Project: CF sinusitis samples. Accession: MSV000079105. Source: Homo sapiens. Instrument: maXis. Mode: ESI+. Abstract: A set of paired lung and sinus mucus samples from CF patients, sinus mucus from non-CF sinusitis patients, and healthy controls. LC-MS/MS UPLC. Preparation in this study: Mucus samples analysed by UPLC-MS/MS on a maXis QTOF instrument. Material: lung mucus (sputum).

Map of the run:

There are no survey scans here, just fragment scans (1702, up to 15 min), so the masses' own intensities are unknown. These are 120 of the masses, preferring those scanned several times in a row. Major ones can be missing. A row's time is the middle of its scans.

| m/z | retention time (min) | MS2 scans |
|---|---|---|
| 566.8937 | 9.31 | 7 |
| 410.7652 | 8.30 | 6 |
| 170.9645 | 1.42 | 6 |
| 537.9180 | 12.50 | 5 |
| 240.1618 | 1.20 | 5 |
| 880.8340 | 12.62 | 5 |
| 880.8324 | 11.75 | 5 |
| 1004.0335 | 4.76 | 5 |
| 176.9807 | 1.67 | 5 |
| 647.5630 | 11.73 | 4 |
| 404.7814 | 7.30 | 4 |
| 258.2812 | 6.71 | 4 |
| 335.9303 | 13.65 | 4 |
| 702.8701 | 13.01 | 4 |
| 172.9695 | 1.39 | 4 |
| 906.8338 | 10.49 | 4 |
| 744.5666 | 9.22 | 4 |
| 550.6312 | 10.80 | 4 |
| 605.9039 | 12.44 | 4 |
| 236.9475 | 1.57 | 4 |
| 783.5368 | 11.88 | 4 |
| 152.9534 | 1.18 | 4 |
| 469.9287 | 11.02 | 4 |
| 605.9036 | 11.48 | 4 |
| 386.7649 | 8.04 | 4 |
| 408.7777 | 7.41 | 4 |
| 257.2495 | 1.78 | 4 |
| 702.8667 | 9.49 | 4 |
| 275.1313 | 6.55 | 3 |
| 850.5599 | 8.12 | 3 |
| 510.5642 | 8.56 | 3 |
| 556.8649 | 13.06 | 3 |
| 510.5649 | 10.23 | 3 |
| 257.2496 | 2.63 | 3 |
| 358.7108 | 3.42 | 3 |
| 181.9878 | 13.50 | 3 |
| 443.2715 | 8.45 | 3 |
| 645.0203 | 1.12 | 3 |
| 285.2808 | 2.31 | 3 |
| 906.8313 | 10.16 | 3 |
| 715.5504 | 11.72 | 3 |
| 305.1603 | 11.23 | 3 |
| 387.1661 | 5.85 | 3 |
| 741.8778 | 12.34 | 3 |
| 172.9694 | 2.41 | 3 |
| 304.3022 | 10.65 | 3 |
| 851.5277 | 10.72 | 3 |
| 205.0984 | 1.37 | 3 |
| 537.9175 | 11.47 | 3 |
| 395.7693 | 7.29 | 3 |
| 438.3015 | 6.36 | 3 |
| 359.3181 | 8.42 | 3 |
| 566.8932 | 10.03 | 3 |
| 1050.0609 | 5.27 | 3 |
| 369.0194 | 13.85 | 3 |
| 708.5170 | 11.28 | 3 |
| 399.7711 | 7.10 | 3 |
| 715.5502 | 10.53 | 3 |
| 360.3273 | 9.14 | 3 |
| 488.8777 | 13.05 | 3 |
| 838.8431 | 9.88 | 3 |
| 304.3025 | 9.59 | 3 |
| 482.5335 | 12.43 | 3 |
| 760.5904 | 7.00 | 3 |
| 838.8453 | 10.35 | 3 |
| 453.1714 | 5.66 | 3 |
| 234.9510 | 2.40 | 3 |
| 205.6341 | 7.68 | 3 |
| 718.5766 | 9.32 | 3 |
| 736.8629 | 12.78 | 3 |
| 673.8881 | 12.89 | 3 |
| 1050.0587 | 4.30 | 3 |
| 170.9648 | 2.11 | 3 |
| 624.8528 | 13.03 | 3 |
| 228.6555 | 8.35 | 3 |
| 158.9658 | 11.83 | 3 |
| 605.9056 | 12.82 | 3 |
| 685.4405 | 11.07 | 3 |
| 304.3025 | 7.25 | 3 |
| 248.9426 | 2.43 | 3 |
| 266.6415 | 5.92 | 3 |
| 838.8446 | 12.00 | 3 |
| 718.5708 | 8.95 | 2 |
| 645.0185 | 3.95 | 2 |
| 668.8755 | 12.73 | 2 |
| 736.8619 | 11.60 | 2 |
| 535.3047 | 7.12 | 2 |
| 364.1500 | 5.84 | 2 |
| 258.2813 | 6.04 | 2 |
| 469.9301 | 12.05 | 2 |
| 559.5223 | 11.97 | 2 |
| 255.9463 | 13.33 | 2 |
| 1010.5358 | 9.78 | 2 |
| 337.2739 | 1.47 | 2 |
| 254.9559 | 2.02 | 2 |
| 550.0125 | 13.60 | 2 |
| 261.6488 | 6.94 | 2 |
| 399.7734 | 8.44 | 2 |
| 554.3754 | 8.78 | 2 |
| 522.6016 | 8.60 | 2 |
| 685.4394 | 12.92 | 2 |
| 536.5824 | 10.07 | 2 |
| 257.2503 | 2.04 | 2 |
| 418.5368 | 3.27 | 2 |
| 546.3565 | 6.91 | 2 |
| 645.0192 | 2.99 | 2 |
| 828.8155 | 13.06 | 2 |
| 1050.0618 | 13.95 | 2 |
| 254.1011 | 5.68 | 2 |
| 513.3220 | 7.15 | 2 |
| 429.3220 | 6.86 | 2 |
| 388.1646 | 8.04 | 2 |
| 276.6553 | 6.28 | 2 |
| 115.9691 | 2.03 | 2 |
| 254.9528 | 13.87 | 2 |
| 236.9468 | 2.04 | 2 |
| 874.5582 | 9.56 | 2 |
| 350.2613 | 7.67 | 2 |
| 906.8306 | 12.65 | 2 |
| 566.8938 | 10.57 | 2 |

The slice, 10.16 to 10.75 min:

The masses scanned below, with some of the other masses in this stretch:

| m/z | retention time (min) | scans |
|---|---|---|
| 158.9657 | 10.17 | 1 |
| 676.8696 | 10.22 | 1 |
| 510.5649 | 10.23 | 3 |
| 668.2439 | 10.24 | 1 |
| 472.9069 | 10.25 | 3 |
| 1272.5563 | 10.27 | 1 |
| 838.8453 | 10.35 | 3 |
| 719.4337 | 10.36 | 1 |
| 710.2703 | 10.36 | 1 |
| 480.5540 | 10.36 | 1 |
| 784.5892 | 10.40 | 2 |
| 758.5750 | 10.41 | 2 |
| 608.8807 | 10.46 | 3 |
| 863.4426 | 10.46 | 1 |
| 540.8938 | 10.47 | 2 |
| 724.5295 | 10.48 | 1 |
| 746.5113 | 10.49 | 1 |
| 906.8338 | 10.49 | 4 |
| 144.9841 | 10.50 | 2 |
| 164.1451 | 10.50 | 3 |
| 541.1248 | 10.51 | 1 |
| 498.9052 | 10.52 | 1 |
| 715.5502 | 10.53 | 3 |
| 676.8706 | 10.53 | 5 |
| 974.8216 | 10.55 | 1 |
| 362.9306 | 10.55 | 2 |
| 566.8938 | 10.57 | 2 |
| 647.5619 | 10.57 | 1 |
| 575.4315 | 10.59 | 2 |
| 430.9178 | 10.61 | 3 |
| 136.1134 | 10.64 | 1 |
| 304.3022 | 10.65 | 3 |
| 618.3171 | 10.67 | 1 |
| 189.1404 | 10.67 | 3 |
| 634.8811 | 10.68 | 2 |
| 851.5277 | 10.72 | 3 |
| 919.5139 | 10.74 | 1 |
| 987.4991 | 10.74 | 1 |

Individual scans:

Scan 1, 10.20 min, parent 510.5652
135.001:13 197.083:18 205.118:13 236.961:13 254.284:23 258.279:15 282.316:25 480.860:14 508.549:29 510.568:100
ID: Ranked ion formulas (unconfirmed): C34H72NO+, score 0.26.

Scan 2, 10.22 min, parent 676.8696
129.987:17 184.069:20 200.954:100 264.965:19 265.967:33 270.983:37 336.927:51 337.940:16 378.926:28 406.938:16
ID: Reads as inorganic or metal-containing ion.

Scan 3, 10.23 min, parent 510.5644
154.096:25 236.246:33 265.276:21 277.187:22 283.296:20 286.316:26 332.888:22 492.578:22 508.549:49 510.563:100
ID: Best ion formula, uncertain: C34H72NO+. Some main peaks are unassigned, so the spectrum may be mixed.

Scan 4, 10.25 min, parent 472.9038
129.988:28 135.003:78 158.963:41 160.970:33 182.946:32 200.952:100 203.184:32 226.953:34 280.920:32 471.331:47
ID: Reads as inorganic or metal-containing ion.

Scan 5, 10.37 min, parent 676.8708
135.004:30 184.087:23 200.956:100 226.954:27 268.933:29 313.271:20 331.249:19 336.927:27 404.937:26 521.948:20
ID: Reads as inorganic or metal-containing ion.

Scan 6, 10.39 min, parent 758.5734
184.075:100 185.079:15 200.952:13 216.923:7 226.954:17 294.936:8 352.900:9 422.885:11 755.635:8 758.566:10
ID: PC 34:2, C42H80NO8P, [M+H]+; phosphatidylcholine by its class-specific fragments.
Assigned peaks: 184.075 = C5H15NO4P+ | 758.566 = precursor

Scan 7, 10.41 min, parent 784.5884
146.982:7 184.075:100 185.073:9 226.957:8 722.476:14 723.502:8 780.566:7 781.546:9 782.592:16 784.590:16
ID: Best ion formula, uncertain: C44H83NO8P+.

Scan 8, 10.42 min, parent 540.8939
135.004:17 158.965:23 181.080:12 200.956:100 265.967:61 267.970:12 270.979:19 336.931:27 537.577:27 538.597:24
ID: Reads as inorganic or metal-containing ion.

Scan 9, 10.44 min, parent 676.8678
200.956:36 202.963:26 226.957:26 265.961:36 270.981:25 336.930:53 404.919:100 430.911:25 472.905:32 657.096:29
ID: Reads as inorganic or metal-containing ion.

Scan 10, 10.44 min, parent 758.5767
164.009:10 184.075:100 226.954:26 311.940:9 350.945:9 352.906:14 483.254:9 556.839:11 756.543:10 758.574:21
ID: phosphatidylcholine; PC 34:2; C42H80NO8P; [M+H]+.
Assigned peaks: 184.075 = C5H15NO4P+ | 758.574 = precursor

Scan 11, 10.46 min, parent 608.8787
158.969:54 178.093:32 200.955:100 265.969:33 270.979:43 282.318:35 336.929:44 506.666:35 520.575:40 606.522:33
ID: Reads as inorganic or metal-containing ion.

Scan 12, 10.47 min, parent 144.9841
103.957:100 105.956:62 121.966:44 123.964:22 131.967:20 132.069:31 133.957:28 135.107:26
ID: Best ion formula, uncertain: C5H2N2NaS+. The call may need more than this one scan. Some main peaks are unassigned, so the spectrum may be mixed.

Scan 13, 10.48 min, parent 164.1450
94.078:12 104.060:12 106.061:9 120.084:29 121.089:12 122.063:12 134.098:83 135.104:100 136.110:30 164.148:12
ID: Ion C11H18N+, likely [M+H]+ of C11H17N; structure open. This scan alone may not settle the call.
Assigned peaks: 134.098 = C9H12N+ (loss of C2H6) | 135.104 = C9H13N+•

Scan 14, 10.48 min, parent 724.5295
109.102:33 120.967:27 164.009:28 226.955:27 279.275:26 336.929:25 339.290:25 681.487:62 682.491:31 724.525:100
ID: Tentatively the lipid PE O-34:2 (C39H76NO7P, [M+Na]+).

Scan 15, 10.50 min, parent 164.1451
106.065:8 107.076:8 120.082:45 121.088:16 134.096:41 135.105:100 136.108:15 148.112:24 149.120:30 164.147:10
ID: Ion C11H18N+, likely [M+H]+ of C11H17N; structure open. Class: Pyridines and derivatives. This scan alone may not settle the call.
Assigned peaks: 106.065 = C7H8N+ (loss of C4H10) | 120.082 = C8H10N+ (loss of C3H8) | 121.088 = C8H11N+• | 134.096 = C9H12N+ (loss of C2H6) | 135.105 = C9H13N+• | 148.112 = C10H14N+ (loss of CH4) | 149.120 = C10H15N+•

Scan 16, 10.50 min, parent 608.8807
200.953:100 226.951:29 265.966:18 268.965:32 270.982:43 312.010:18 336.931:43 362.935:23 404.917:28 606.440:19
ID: Reads as inorganic or metal-containing ion.

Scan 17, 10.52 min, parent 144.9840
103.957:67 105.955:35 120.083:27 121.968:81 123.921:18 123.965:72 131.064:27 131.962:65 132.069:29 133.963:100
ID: Reads as inorganic or metal-containing ion.

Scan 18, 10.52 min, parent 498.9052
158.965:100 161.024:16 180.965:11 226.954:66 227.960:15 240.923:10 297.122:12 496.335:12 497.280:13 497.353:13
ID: Reads as salt cluster ion. This scan alone may not settle the call.

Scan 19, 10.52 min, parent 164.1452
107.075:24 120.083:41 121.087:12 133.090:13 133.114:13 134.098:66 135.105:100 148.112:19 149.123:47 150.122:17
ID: Ion formula C11H18N+; adduct and structure open. This scan alone may not settle the call. Some main peaks are unassigned, so the spectrum may be mixed.

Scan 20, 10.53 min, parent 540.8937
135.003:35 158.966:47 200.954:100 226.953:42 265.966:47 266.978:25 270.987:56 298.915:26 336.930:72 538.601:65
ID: Reads as inorganic or metal-containing ion.

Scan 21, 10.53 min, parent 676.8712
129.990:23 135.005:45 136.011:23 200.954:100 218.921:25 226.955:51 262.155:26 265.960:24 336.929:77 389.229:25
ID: Reads as inorganic or metal-containing ion.

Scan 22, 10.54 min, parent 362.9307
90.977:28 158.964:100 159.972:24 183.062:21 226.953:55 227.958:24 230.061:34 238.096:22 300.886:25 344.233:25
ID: Reads as inorganic or metal-containing ion. This scan alone may not settle the call.

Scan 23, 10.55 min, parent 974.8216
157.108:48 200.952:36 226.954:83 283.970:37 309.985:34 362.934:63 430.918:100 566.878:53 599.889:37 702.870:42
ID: Best ion formula, uncertain: C63H108NO6+. Some main peaks are unassigned, so the spectrum may be mixed.

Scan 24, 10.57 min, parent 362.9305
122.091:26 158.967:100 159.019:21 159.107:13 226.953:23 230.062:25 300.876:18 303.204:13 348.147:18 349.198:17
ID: Reads as inorganic or metal-containing ion.

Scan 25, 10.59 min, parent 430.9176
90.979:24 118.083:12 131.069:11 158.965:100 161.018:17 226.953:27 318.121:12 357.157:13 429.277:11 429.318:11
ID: Reads as salt cluster ion. This scan alone may not settle the call.

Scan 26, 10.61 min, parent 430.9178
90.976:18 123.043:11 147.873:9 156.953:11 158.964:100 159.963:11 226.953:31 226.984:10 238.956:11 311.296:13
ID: Reads as salt cluster ion. This scan alone may not settle the call.

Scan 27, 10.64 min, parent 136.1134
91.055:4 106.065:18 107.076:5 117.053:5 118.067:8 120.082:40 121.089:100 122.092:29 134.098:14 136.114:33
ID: Ion formula C9H14N+; adduct and structure open. Class: Pyridines and derivatives.
Assigned peaks: 91.055 = C7H7+ (loss of C2H7N) | 106.065 = C7H8N+ (loss of C2H6) | 120.082 = C8H10N+ (loss of CH4) | 121.089 = C8H11N+• | 136.114 = precursor

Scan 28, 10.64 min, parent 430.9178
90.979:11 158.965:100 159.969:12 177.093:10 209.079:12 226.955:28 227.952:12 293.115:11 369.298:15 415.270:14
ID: Reads as salt cluster ion. This scan alone may not settle the call.

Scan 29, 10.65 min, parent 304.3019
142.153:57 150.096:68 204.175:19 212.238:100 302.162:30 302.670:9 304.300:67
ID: Ion formula C21H38N+; adduct and structure open.

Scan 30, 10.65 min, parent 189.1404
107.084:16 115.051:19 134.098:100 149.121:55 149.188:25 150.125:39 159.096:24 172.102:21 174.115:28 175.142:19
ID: Ion C12H17N2+, likely [M+H]+ of C12H16N2; structure open.

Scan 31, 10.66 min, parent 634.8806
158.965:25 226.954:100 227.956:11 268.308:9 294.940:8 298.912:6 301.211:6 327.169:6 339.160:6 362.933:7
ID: Reads as salt cluster ion. This scan alone may not settle the call.

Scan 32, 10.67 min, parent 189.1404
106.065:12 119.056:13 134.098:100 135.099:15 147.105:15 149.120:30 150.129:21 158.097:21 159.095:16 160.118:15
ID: Best ion formula, uncertain: C12H17N2+. This scan alone may not settle the call. Some main peaks are unassigned, so the spectrum may be mixed.

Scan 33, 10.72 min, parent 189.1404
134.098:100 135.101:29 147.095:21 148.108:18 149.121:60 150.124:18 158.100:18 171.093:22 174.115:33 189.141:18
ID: Ion C12H17N2+, likely [M+H]+ of C12H16N2; structure open. Some main peaks are unassigned, so the spectrum may be mixed.

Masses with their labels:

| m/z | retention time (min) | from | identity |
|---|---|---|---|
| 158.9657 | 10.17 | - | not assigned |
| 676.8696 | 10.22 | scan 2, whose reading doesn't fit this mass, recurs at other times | not assigned (perhaps background, or a peak's tail) |
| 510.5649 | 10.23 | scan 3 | tentatively C34H72NO+ (the spectrum may be mixed) |
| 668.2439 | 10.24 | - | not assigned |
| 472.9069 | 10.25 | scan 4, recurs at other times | probably an inorganic or metal-containing ion (perhaps background, or a peak's tail) |
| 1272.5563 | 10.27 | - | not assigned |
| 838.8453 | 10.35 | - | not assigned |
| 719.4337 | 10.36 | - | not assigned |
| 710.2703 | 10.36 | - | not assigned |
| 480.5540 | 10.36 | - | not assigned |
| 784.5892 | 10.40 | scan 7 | tentatively C44H83NO8P+ |
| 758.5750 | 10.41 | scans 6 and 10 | PC 34:2, C42H80NO8P [M+H]+ |
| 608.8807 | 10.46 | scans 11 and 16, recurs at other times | probably an inorganic or metal-containing ion (perhaps background, or a peak's tail) |
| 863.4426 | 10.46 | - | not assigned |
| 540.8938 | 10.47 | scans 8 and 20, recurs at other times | probably an inorganic or metal-containing ion (perhaps background, or a peak's tail) |
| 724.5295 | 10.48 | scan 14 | tentatively PE O-34:2, C39H76NO7P [M+Na]+ |
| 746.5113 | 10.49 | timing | probably [M+2Na-H]+ of the molecule that gives 724.5295 (tentatively PE O-34:2) |
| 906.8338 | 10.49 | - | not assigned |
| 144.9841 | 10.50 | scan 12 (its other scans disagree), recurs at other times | tentatively C5H2N2NaS+ (the spectrum may be mixed) (perhaps background, or a peak's tail) |
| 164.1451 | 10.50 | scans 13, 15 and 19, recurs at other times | probably C11H17N [M+H]+ (perhaps background, or a peak's tail) |
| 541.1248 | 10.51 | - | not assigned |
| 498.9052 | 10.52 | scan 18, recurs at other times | probably a salt cluster ion (perhaps background, or a peak's tail) |
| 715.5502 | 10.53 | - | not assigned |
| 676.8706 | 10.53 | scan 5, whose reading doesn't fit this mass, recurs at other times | not assigned (perhaps background, or a peak's tail) |
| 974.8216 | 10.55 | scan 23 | tentatively C63H108NO6+ (the spectrum may be mixed) |
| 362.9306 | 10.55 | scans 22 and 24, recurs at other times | probably an inorganic or metal-containing ion (perhaps background, or a peak's tail) |
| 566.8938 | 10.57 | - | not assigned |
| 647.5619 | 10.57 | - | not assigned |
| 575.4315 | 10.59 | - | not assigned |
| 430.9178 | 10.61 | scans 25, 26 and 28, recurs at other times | probably a salt cluster ion (perhaps background, or a peak's tail) |
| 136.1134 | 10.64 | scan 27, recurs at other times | C9H14N+ (perhaps background, or a peak's tail) |
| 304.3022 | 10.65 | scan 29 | probably C21H38N+ |
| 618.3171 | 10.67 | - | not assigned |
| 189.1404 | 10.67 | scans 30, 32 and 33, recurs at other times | probably C12H16N2 [M+H]+ (perhaps background, or a peak's tail) |
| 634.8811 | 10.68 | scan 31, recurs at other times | probably a salt cluster ion (perhaps background, or a peak's tail) |
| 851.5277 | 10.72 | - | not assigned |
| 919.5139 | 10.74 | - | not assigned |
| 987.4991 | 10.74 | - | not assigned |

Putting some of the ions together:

- At 10.48 min, 2 masses probably come from one molecule, tentatively PE O-34:2 (C39H76NO7P): 724.5295 [M+Na]+ and 746.5113 [M+2Na-H]+.